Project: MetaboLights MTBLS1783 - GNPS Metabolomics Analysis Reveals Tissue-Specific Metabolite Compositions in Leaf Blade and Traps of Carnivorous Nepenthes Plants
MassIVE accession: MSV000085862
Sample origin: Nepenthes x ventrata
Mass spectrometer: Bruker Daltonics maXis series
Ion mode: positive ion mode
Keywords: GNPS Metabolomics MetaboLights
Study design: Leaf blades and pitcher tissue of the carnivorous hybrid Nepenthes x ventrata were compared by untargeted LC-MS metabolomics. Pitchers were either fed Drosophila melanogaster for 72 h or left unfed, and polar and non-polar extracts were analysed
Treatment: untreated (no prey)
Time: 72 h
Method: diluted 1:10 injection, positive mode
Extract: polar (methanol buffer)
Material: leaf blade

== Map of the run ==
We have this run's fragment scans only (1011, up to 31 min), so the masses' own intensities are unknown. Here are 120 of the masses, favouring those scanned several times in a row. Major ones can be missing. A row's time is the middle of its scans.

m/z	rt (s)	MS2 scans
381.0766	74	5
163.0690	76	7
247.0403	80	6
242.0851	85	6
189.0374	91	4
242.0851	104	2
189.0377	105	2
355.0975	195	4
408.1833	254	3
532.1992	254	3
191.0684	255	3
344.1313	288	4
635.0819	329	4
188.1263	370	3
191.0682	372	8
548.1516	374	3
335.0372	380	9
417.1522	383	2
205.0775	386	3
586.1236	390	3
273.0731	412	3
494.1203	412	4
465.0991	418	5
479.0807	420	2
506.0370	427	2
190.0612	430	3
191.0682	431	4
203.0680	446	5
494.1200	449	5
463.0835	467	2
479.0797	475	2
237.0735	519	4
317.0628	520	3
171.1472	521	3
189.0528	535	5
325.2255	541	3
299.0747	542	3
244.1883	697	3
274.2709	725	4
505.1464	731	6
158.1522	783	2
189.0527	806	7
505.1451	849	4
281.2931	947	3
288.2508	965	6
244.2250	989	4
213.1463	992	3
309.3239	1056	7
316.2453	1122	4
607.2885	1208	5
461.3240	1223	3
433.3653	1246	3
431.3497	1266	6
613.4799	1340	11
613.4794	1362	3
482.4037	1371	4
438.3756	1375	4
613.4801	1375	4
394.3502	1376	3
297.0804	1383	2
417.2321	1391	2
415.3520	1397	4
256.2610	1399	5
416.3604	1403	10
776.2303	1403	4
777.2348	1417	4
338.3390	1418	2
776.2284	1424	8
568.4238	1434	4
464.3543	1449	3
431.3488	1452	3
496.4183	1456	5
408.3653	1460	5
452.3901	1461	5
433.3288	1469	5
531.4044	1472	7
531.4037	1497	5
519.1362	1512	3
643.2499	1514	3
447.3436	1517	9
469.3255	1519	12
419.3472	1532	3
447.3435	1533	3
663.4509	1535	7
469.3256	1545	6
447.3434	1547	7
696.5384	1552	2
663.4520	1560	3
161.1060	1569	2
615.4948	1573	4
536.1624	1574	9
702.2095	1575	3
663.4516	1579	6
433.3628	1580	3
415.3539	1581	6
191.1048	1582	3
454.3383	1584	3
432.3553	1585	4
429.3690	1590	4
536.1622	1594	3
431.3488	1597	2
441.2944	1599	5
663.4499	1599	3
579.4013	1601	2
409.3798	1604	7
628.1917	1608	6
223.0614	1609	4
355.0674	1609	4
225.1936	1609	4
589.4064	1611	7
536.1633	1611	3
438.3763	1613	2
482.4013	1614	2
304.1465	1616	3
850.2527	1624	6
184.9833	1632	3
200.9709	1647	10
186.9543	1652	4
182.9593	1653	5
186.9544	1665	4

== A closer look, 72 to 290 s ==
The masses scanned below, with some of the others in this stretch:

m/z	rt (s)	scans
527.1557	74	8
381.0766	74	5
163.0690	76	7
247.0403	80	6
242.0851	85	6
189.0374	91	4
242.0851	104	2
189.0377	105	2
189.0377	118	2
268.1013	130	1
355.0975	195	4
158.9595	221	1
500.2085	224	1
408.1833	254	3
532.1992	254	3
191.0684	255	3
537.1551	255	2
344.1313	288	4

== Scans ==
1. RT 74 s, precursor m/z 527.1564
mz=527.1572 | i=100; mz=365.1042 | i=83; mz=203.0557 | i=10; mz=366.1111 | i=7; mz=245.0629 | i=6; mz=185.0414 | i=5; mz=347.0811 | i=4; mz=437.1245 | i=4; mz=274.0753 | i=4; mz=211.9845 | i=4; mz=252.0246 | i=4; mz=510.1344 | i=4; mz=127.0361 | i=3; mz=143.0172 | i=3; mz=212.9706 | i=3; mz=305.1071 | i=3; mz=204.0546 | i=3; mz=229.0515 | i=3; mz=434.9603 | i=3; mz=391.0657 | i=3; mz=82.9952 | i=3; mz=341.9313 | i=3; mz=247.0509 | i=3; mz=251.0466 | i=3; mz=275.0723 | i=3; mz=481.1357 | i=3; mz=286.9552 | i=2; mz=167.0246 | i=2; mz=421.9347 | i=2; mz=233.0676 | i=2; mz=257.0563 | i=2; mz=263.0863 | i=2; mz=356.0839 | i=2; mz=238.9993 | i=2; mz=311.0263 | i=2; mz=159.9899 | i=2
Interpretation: Likely formula C18H32O16 ([M+Na]+, ion C18H32NaO16+).
Possible structures for C18H32O16 [M+Na]+ (probability): 0.20 Melezitose, OCC1OC(OC2C(O)C(CO)OC2(CO)OC2OC(CO)C(O)C(O)C2O)C(O)C(O)C1O; 0.10 GlyTouCan:G30220AI, OCC1OC(CO)(OCC2OC(CO)(OCC3OC(O)(CO)C(O)C3O)C(O)C2O)C(O)C1O; 0.04 OCC1OC(CO)(OCC2(OCC3OC(O)(CO)C(O)C3O)OC(CO)C(O)C2O)C(O)C1O; 0.04 OCC1OC(O)(COC2(COC3(CO)OC(CO)C(O)C3O)OC(CO)C(O)C2O)C(O)C1O; 0.62 other
Fragment ions: 527.1572 C18H32NaO16+ precursor; 437.1245 C15H26NaO13+ (C3H6O3 lost); 365.1042 C12H22NaO11+ (C6H10O5 lost); 347.0811 C10H19O13+ (C8H13NaO3 lost); 245.0629 C8H14NaO7+; 203.0557 C8H11O6+; 185.0414 C6H10NaO5+; 127.0361 C4H8NaO3+

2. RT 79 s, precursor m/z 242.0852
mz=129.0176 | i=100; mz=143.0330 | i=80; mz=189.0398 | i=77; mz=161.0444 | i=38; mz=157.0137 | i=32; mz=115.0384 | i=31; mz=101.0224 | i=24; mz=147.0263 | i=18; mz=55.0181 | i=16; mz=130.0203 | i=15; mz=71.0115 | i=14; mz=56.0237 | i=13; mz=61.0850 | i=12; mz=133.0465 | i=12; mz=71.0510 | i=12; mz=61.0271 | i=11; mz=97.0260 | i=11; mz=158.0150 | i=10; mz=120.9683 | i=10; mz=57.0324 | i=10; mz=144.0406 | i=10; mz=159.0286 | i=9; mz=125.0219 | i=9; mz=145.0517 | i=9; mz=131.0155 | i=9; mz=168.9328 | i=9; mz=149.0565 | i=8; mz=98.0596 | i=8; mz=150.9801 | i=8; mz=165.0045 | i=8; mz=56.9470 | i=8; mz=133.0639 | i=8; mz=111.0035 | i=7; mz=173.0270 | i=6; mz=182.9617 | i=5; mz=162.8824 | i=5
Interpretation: Likely formula C7H12O8 ([M+NH4]+, ion C7H16NO8+).
Fragment ions: 189.0398 C7H9O6+ (2 H2O + NH3 lost); 161.0444 C6H9O5+; 159.0286 C6H7O5+; 157.0137 C6H5O5+; 143.0330 C6H7O4+; 129.0176 C5H5O4+; 125.0219 C6H5O3+; 115.0384 C5H7O3+; 101.0224 C4H5O3+; 71.0115 C3H3O2+; 61.0271 C2H5O2+ (C5H11NO6 lost); 57.0324 C3H5O+ (C4H11NO7 lost); 55.0181 C3H3O+

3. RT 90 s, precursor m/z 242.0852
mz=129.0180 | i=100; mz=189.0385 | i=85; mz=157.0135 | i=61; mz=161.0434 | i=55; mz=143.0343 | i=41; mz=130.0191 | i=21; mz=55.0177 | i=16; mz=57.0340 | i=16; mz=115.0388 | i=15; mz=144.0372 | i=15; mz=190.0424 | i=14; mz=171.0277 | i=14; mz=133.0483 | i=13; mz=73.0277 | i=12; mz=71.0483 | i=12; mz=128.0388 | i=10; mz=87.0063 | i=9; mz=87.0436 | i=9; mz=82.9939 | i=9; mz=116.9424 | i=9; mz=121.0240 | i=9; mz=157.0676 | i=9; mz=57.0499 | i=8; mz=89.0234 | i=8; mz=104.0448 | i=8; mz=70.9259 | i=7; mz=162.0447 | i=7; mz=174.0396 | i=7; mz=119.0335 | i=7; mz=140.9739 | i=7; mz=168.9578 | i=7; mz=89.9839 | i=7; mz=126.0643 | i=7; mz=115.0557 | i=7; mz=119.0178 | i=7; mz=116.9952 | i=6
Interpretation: Likely formula C7H12O8 ([M+NH4]+, ion C7H16NO8+).
Fragment ions: 189.0385 C7H9O6+ (2 H2O + NH3 lost); 174.0396 C6H8NO5+; 171.0277 C7H7O5+; 161.0434 C6H9O5+; 157.0135 C6H5O5+; 143.0343 C6H7O4+; 133.0483 C5H9O4+ (C2H7NO4 lost); 129.0180 C5H5O4+; 119.0335 C4H7O4+ (C3H9NO4 lost); 115.0388 C5H7O3+; 89.0234 C3H5O3+ (C4H11NO5 lost); 87.0436 C4H7O2+ (C3H9NO6 lost); 87.0063 C3H3O3+; 73.0277 C3H5O2+ (C4H11NO6 lost); 71.0483 C4H7O+ (C3H9NO7 lost); 57.0340 C3H5O+ (C4H11NO7 lost); 55.0177 C3H3O+

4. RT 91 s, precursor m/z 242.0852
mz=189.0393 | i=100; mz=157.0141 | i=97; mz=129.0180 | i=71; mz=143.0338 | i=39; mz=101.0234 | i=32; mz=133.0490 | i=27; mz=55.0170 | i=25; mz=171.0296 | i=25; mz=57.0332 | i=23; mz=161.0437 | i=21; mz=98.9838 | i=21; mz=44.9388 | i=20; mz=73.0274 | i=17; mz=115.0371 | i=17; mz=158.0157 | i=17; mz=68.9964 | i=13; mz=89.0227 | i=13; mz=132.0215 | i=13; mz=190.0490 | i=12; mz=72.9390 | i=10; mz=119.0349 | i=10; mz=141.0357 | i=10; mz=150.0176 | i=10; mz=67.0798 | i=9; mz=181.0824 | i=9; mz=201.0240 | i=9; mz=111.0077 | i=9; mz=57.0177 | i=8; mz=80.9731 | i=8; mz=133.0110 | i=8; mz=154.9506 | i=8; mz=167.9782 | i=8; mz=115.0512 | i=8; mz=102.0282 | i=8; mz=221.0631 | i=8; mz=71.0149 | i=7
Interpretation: Likely formula C7H12O8 ([M+NH4]+, ion C7H16NO8+).
Fragment ions: 189.0393 C7H9O6+ (2 H2O + NH3 lost); 171.0296 C7H7O5+; 161.0437 C6H9O5+; 143.0338 C6H7O4+; 133.0490 C5H9O4+ (C2H7NO4 lost); 129.0180 C5H5O4+; 111.0077 C5H3O3+; 101.0234 C4H5O3+; 89.0227 C3H5O3+ (C4H11NO5 lost); 73.0274 C3H5O2+ (C4H11NO6 lost); 68.9964 C3HO2+; 57.0332 C3H5O+ (C4H11NO7 lost); 55.0170 C3H3O+

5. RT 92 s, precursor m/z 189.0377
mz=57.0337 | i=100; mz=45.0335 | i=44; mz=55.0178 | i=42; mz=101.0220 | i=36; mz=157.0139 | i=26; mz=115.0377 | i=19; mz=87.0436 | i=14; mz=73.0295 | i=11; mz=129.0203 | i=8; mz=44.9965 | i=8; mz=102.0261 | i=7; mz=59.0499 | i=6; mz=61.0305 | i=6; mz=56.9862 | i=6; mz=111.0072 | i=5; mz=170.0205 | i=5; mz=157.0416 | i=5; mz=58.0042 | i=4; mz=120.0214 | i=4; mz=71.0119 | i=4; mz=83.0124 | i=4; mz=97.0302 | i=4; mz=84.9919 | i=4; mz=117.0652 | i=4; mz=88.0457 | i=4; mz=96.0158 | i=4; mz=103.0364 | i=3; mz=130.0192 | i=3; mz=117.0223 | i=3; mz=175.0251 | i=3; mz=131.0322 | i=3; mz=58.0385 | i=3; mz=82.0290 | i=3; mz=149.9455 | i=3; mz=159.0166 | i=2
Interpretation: Likely formula C7H8O6 ([M+H]+, ion C7H9O6+).
Possible structures for C7H8O6 [M+H]+ (probability): 0.05 5-(1-hydroxy-2-methoxyethyl)oxolane-2,3,4-trione, COCC(O)C1OC(=O)C(=O)C1=O; 0.04 COC1=C(O)C(=O)OC1C(=O)CO (in silico); 0.04 COC(=O)C1OC(=O)C(O)=C1OC (in silico); 0.87 other
Fragment ions: 157.0139 C6H5O5+ (CH4O lost); 115.0377 C5H7O3+ (C2H2O3 lost); 111.0072 C5H3O3+ (C2H6O3 lost); 101.0220 C4H5O3+ (C3H4O3 lost); 87.0436 C4H7O2+ (C3H2O4 lost); 83.0124 C4H3O2+ (C3H6O4 lost); 71.0119 C3H3O2+ (C4H6O4 lost); 59.0499 C3H7O+ (C4H2O5 lost); 57.0337 C3H5O+ (C4H4O5 lost); 55.0178 C3H3O+ (C4H6O5 lost); 45.0335 C2H5O+ (C5H4O5 lost); 44.9965 CHO2+ (C6H8O4 lost)

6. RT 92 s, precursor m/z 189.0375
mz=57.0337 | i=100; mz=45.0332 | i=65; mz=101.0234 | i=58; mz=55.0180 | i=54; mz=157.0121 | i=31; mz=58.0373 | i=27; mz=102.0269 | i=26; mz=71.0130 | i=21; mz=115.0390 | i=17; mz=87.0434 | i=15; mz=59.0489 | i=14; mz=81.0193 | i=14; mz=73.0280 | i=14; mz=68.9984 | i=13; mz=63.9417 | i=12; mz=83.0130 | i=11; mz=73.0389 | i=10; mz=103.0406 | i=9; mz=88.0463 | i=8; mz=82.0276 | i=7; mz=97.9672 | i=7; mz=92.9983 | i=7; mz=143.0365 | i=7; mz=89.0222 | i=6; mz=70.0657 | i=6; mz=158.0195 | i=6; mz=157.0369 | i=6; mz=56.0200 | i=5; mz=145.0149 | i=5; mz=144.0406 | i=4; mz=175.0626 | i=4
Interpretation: Likely formula C7H8O6 ([M+H]+, ion C7H9O6+).
Possible structures for C7H8O6 [M+H]+ (probability): 0.05 5-(1-hydroxy-2-methoxyethyl)oxolane-2,3,4-trione, COCC(O)C1OC(=O)C(=O)C1=O; 0.04 COC1=C(O)C(=O)OC1C(=O)CO (in silico); 0.04 COC(=O)C1OC(=O)C(O)=C1OC (in silico); 0.87 other
Fragment ions: 157.0121 C6H5O5+ (CH4O lost); 115.0390 C5H7O3+ (C2H2O3 lost); 101.0234 C4H5O3+ (C3H4O3 lost); 89.0222 C3H5O3+ (C4H4O3 lost); 87.0434 C4H7O2+ (C3H2O4 lost); 83.0130 C4H3O2+ (C3H6O4 lost); 73.0280 C3H5O2+ (C4H4O4 lost); 71.0130 C3H3O2+ (C4H6O4 lost); 59.0489 C3H7O+ (C4H2O5 lost); 57.0337 C3H5O+ (C4H4O5 lost); 55.0180 C3H3O+ (C4H6O5 lost); 45.0332 C2H5O+ (C5H4O5 lost)

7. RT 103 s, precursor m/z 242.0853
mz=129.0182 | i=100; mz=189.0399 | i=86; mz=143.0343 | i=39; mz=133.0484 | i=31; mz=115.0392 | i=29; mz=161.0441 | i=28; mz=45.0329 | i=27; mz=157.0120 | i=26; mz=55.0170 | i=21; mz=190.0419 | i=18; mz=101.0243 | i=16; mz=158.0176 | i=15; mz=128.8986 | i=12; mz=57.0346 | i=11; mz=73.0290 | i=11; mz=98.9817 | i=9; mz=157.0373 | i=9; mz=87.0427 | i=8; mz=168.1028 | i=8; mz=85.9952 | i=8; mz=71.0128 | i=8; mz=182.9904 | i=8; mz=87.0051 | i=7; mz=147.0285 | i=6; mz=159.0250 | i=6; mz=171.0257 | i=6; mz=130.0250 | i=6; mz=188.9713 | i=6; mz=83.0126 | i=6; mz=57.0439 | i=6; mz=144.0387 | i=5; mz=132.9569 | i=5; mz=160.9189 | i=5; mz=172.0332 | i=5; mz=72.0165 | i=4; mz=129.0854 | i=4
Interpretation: Likely formula C7H12O8 ([M+NH4]+, ion C7H16NO8+).
Fragment ions: 189.0399 C7H9O6+ (2 H2O + NH3 lost); 161.0441 C6H9O5+; 157.0120 C6H5O5+; 147.0285 C5H7O5+; 143.0343 C6H7O4+; 133.0484 C5H9O4+ (C2H7NO4 lost); 129.0182 C5H5O4+; 115.0392 C5H7O3+; 101.0243 C4H5O3+; 87.0427 C4H7O2+ (C3H9NO6 lost); 83.0126 C4H3O2+; 73.0290 C3H5O2+ (C4H11NO6 lost); 71.0128 C3H3O2+; 55.0170 C3H3O+; 45.0329 C2H5O+ (C5H11NO7 lost)

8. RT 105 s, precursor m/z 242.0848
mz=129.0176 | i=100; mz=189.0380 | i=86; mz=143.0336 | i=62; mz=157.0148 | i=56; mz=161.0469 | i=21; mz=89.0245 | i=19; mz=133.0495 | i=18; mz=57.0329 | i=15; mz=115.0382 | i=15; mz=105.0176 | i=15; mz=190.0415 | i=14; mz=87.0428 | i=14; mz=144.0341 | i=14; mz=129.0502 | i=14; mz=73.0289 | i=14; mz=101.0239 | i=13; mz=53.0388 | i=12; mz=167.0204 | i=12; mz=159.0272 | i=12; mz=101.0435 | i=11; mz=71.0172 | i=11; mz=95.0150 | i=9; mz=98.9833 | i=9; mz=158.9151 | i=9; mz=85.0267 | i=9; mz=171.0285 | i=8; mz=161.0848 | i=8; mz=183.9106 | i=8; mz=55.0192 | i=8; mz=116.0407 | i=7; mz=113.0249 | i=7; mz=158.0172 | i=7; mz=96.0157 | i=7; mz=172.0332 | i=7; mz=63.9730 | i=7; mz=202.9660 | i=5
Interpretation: Likely formula C7H12O8 ([M+NH4]+, ion C7H16NO8+).
Fragment ions: 189.0380 C7H9O6+ (2 H2O + NH3 lost); 171.0285 C7H7O5+; 143.0336 C6H7O4+; 133.0495 C5H9O4+ (C2H7NO4 lost); 129.0176 C5H5O4+; 115.0382 C5H7O3+; 105.0176 C3H5O4+ (C4H11NO4 lost); 101.0239 C4H5O3+; 87.0428 C4H7O2+ (C3H9NO6 lost); 73.0289 C3H5O2+ (C4H11NO6 lost); 57.0329 C3H5O+ (C4H11NO7 lost); 53.0388 C4H5+

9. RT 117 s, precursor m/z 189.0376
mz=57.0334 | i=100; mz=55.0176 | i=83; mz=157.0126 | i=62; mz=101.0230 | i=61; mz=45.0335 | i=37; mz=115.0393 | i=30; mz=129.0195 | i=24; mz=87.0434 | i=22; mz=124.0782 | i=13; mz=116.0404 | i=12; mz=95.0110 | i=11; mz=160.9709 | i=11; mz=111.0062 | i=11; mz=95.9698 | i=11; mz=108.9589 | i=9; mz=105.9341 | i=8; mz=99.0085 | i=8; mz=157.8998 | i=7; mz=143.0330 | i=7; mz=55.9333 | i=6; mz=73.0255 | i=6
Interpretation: Likely formula C7H8O6 ([M+H]+, ion C7H9O6+).
Possible structures for C7H8O6 [M+H]+ (probability): 0.05 5-(1-hydroxy-2-methoxyethyl)oxolane-2,3,4-trione, COCC(O)C1OC(=O)C(=O)C1=O; 0.04 COC1=C(O)C(=O)OC1C(=O)CO (in silico); 0.04 COC(=O)C1OC(=O)C(O)=C1OC (in silico); 0.87 other
Fragment ions: 157.0126 C6H5O5+ (CH4O lost); 143.0330 C6H7O4+ (CH2O2 lost); 115.0393 C5H7O3+ (C2H2O3 lost); 111.0062 C5H3O3+ (C2H6O3 lost); 101.0230 C4H5O3+ (C3H4O3 lost); 99.0085 C4H3O3+ (C3H6O3 lost); 87.0434 C4H7O2+ (C3H2O4 lost); 57.0334 C3H5O+ (C4H4O5 lost); 55.0176 C3H3O+ (C4H6O5 lost); 45.0335 C2H5O+ (C5H4O5 lost)

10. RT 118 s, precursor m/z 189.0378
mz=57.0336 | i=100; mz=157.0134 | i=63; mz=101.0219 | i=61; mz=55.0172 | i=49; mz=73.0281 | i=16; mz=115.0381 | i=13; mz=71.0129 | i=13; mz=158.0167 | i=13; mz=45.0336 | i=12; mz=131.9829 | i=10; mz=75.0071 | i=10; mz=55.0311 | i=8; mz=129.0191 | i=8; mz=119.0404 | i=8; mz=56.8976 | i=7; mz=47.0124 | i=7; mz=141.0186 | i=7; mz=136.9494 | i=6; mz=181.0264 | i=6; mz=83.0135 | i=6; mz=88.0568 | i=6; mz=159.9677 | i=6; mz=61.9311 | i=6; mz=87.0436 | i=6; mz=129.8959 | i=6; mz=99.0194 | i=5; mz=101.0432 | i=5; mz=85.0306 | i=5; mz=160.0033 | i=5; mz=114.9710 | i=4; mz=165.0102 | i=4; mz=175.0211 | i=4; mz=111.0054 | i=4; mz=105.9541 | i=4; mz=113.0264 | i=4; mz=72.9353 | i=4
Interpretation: Likely formula C7H8O6 ([M+H]+, ion C7H9O6+).
Possible structures for C7H8O6 [M+H]+ (probability): 0.05 5-(1-hydroxy-2-methoxyethyl)oxolane-2,3,4-trione, COCC(O)C1OC(=O)C(=O)C1=O; 0.04 COC1=C(O)C(=O)OC1C(=O)CO (in silico); 0.04 COC(=O)C1OC(=O)C(O)=C1OC (in silico); 0.87 other
Fragment ions: 157.0134 C6H5O5+ (CH4O lost); 141.0186 C6H5O4+ (CH4O2 lost); 129.0191 C5H5O4+ (C2H4O2 lost); 115.0381 C5H7O3+ (C2H2O3 lost); 101.0219 C4H5O3+ (C3H4O3 lost); 87.0436 C4H7O2+ (C3H2O4 lost); 83.0135 C4H3O2+ (C3H6O4 lost); 75.0071 C2H3O3+ (C5H6O3 lost); 73.0281 C3H5O2+ (C4H4O4 lost); 71.0129 C3H3O2+ (C4H6O4 lost); 57.0336 C3H5O+ (C4H4O5 lost); 55.0172 C3H3O+ (C4H6O5 lost); 47.0124 CH3O2+ (C6H6O4 lost); 45.0336 C2H5O+ (C5H4O5 lost)

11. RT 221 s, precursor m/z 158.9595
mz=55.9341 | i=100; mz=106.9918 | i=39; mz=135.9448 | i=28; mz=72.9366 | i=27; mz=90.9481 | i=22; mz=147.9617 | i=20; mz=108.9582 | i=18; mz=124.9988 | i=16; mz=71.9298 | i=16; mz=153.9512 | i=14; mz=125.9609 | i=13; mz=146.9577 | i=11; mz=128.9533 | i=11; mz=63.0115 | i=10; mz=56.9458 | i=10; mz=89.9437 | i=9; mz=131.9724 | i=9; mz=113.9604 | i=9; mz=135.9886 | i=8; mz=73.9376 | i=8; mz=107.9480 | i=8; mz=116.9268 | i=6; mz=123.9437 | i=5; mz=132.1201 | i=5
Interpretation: Likely inorganic or metal-containing ion.

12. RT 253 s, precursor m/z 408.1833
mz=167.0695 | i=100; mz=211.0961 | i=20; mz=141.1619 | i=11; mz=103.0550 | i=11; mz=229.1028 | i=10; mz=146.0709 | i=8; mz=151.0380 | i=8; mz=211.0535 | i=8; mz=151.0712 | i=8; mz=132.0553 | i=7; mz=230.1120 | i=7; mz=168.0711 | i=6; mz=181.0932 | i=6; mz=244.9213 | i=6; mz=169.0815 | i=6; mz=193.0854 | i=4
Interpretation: Likely formula C17H26O10 ([M+NH4]+, ion C17H30NO10+).
Possible structures for C17H26O10 [M+NH4]+ (probability): 0.52 COc1cc(CC(O)CO)cc(OC)c1OC1OC(CO)C(O)C(O)C1O; 0.10 Todatriol glucoside, COc1cc(CC(O)COC2OC(CO)C(O)C(O)C2O)cc(O)c1OC; 0.06 COc1cc(CC(O)COC2OC(CO)C(O)C(O)C2O)cc(OC)c1O; 0.32 other
Fragment ions: 211.0961 C11H15O4+ (C6H15NO6 lost); 193.0854 C11H13O3+; 167.0695 C9H11O3+; 151.0380 C8H7O3+; 103.0550 C8H7+

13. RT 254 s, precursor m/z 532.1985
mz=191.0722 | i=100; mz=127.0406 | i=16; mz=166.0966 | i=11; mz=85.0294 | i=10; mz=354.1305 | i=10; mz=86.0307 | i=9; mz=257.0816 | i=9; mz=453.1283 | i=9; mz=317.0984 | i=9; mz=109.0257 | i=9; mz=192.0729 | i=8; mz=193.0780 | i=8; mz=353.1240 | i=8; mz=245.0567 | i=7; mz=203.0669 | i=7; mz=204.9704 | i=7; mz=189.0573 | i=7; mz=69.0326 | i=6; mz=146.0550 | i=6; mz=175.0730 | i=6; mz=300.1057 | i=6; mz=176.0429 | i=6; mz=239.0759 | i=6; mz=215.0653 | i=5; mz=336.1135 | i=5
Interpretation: Ion formula C23H34NO13+; adduct and structure open. Class: Organooxygen compounds.
Fragment ions: 353.1240 C17H21O8+ (C6H13NO5 lost); 336.1135 C9H22NO12+ (C14H12O lost); 300.1057 C13H18NO7+; 257.0816 C15H13O4+; 239.0759 C8H15O8+; 191.0722 C14H9N+•; 85.0294 C4H5O2+; 69.0326 C4H5O+

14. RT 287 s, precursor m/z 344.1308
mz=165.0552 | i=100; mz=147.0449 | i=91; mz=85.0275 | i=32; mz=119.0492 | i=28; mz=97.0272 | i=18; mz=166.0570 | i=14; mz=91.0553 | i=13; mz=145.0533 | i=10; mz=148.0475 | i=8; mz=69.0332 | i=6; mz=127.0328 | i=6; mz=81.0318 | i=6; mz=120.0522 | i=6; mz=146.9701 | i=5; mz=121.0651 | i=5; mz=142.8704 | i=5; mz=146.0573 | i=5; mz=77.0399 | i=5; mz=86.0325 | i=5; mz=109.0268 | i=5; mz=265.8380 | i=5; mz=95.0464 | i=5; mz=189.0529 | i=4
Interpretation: Likely formula C15H18O8 ([M+NH4]+, ion C15H22NO8+).
Possible structures for C15H18O8 [M+NH4]+ (probability): 0.05 Coumaroyl Hexoside, O=C(C=Cc1ccc(O)cc1)OC1OC(CO)C(O)C(O)C1O; 0.04 O=C(O)C=Cc1ccccc1OC1OC(CO)C(O)C(O)C1O; 0.04 O=C(C=Cc1ccccc1O)OC1OC(CO)C(O)C(O)C1O; 0.87 other
Fragment ions: 165.0552 C9H9O3+ (C6H13NO5 lost); 147.0449 C9H7O2+ (C6H15NO6 lost); 121.0651 C8H9O+; 119.0492 C8H7O+; 97.0272 C5H5O2+; 91.0553 C7H7+; 85.0275 C4H5O2+; 69.0332 C4H5O+

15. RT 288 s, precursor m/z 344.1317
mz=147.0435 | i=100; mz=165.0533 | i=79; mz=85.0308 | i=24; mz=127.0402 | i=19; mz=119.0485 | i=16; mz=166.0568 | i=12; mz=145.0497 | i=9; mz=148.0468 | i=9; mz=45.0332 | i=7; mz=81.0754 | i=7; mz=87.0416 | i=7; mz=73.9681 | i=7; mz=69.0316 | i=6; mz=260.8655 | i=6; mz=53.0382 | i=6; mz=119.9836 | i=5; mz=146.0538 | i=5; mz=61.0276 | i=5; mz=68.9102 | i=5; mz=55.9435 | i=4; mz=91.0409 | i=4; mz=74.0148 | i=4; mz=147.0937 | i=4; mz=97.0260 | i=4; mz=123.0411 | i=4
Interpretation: Likely formula C15H18O8 ([M+NH4]+, ion C15H22NO8+).
Possible structures for C15H18O8 [M+NH4]+ (probability): 0.05 Coumaroyl Hexoside, O=C(C=Cc1ccc(O)cc1)OC1OC(CO)C(O)C(O)C1O; 0.04 O=C(O)C=Cc1ccccc1OC1OC(CO)C(O)C(O)C1O; 0.04 O=C(C=Cc1ccccc1O)OC1OC(CO)C(O)C(O)C1O; 0.87 other
Fragment ions: 165.0533 C9H9O3+ (C6H13NO5 lost); 147.0435 C9H7O2+ (C6H15NO6 lost); 145.0497 C6H9O4+ (C9H13NO4 lost); 119.0485 C8H7O+; 61.0276 C2H5O2+; 53.0382 C4H5+; 45.0332 C2H5O+

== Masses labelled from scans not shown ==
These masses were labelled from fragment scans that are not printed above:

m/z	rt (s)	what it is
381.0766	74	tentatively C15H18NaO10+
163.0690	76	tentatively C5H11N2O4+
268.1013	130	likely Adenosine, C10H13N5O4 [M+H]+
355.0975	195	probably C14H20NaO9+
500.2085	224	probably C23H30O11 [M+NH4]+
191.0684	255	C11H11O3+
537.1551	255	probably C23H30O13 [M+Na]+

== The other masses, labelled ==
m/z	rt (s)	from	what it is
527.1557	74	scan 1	probably C18H32O16 [M+Na]+
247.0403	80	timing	probably [M+Na]+ of the molecule that gives 242.0851 (C7H12O8)
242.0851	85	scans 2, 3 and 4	probably C7H12O8 [M+NH4]+
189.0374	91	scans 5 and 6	probably C7H8O6 [M+H]+
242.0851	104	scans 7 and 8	probably C7H12O8 [M+NH4]+
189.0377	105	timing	probably [M+H-2H2O]+ of the molecule that gives 242.0851 (C7H12O8)
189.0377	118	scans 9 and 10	probably C7H8O6 [M+H]+
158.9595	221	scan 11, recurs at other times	probably an inorganic or metal-containing ion (perhaps background, or a peak's tail)
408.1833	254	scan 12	probably C17H26O10 [M+NH4]+
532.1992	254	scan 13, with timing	probably [M+NH4]+ of the molecule that gives 537.1551 (C23H30O13)
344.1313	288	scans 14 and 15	probably C15H18O8 [M+NH4]+

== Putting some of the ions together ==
- At 85 s, 2 masses probably come from one molecule, C7H12O8: 242.0851 [M+NH4]+ and 247.0403 [M+Na]+.
- At 104 s, 2 masses probably come from one molecule, C7H12O8: 242.0851 [M+NH4]+ and 189.0377 [M+H-2H2O]+.
- At 255 s, 2 masses probably come from one molecule, C23H30O13: 537.1551 [M+Na]+ and 532.1992 [M+NH4]+.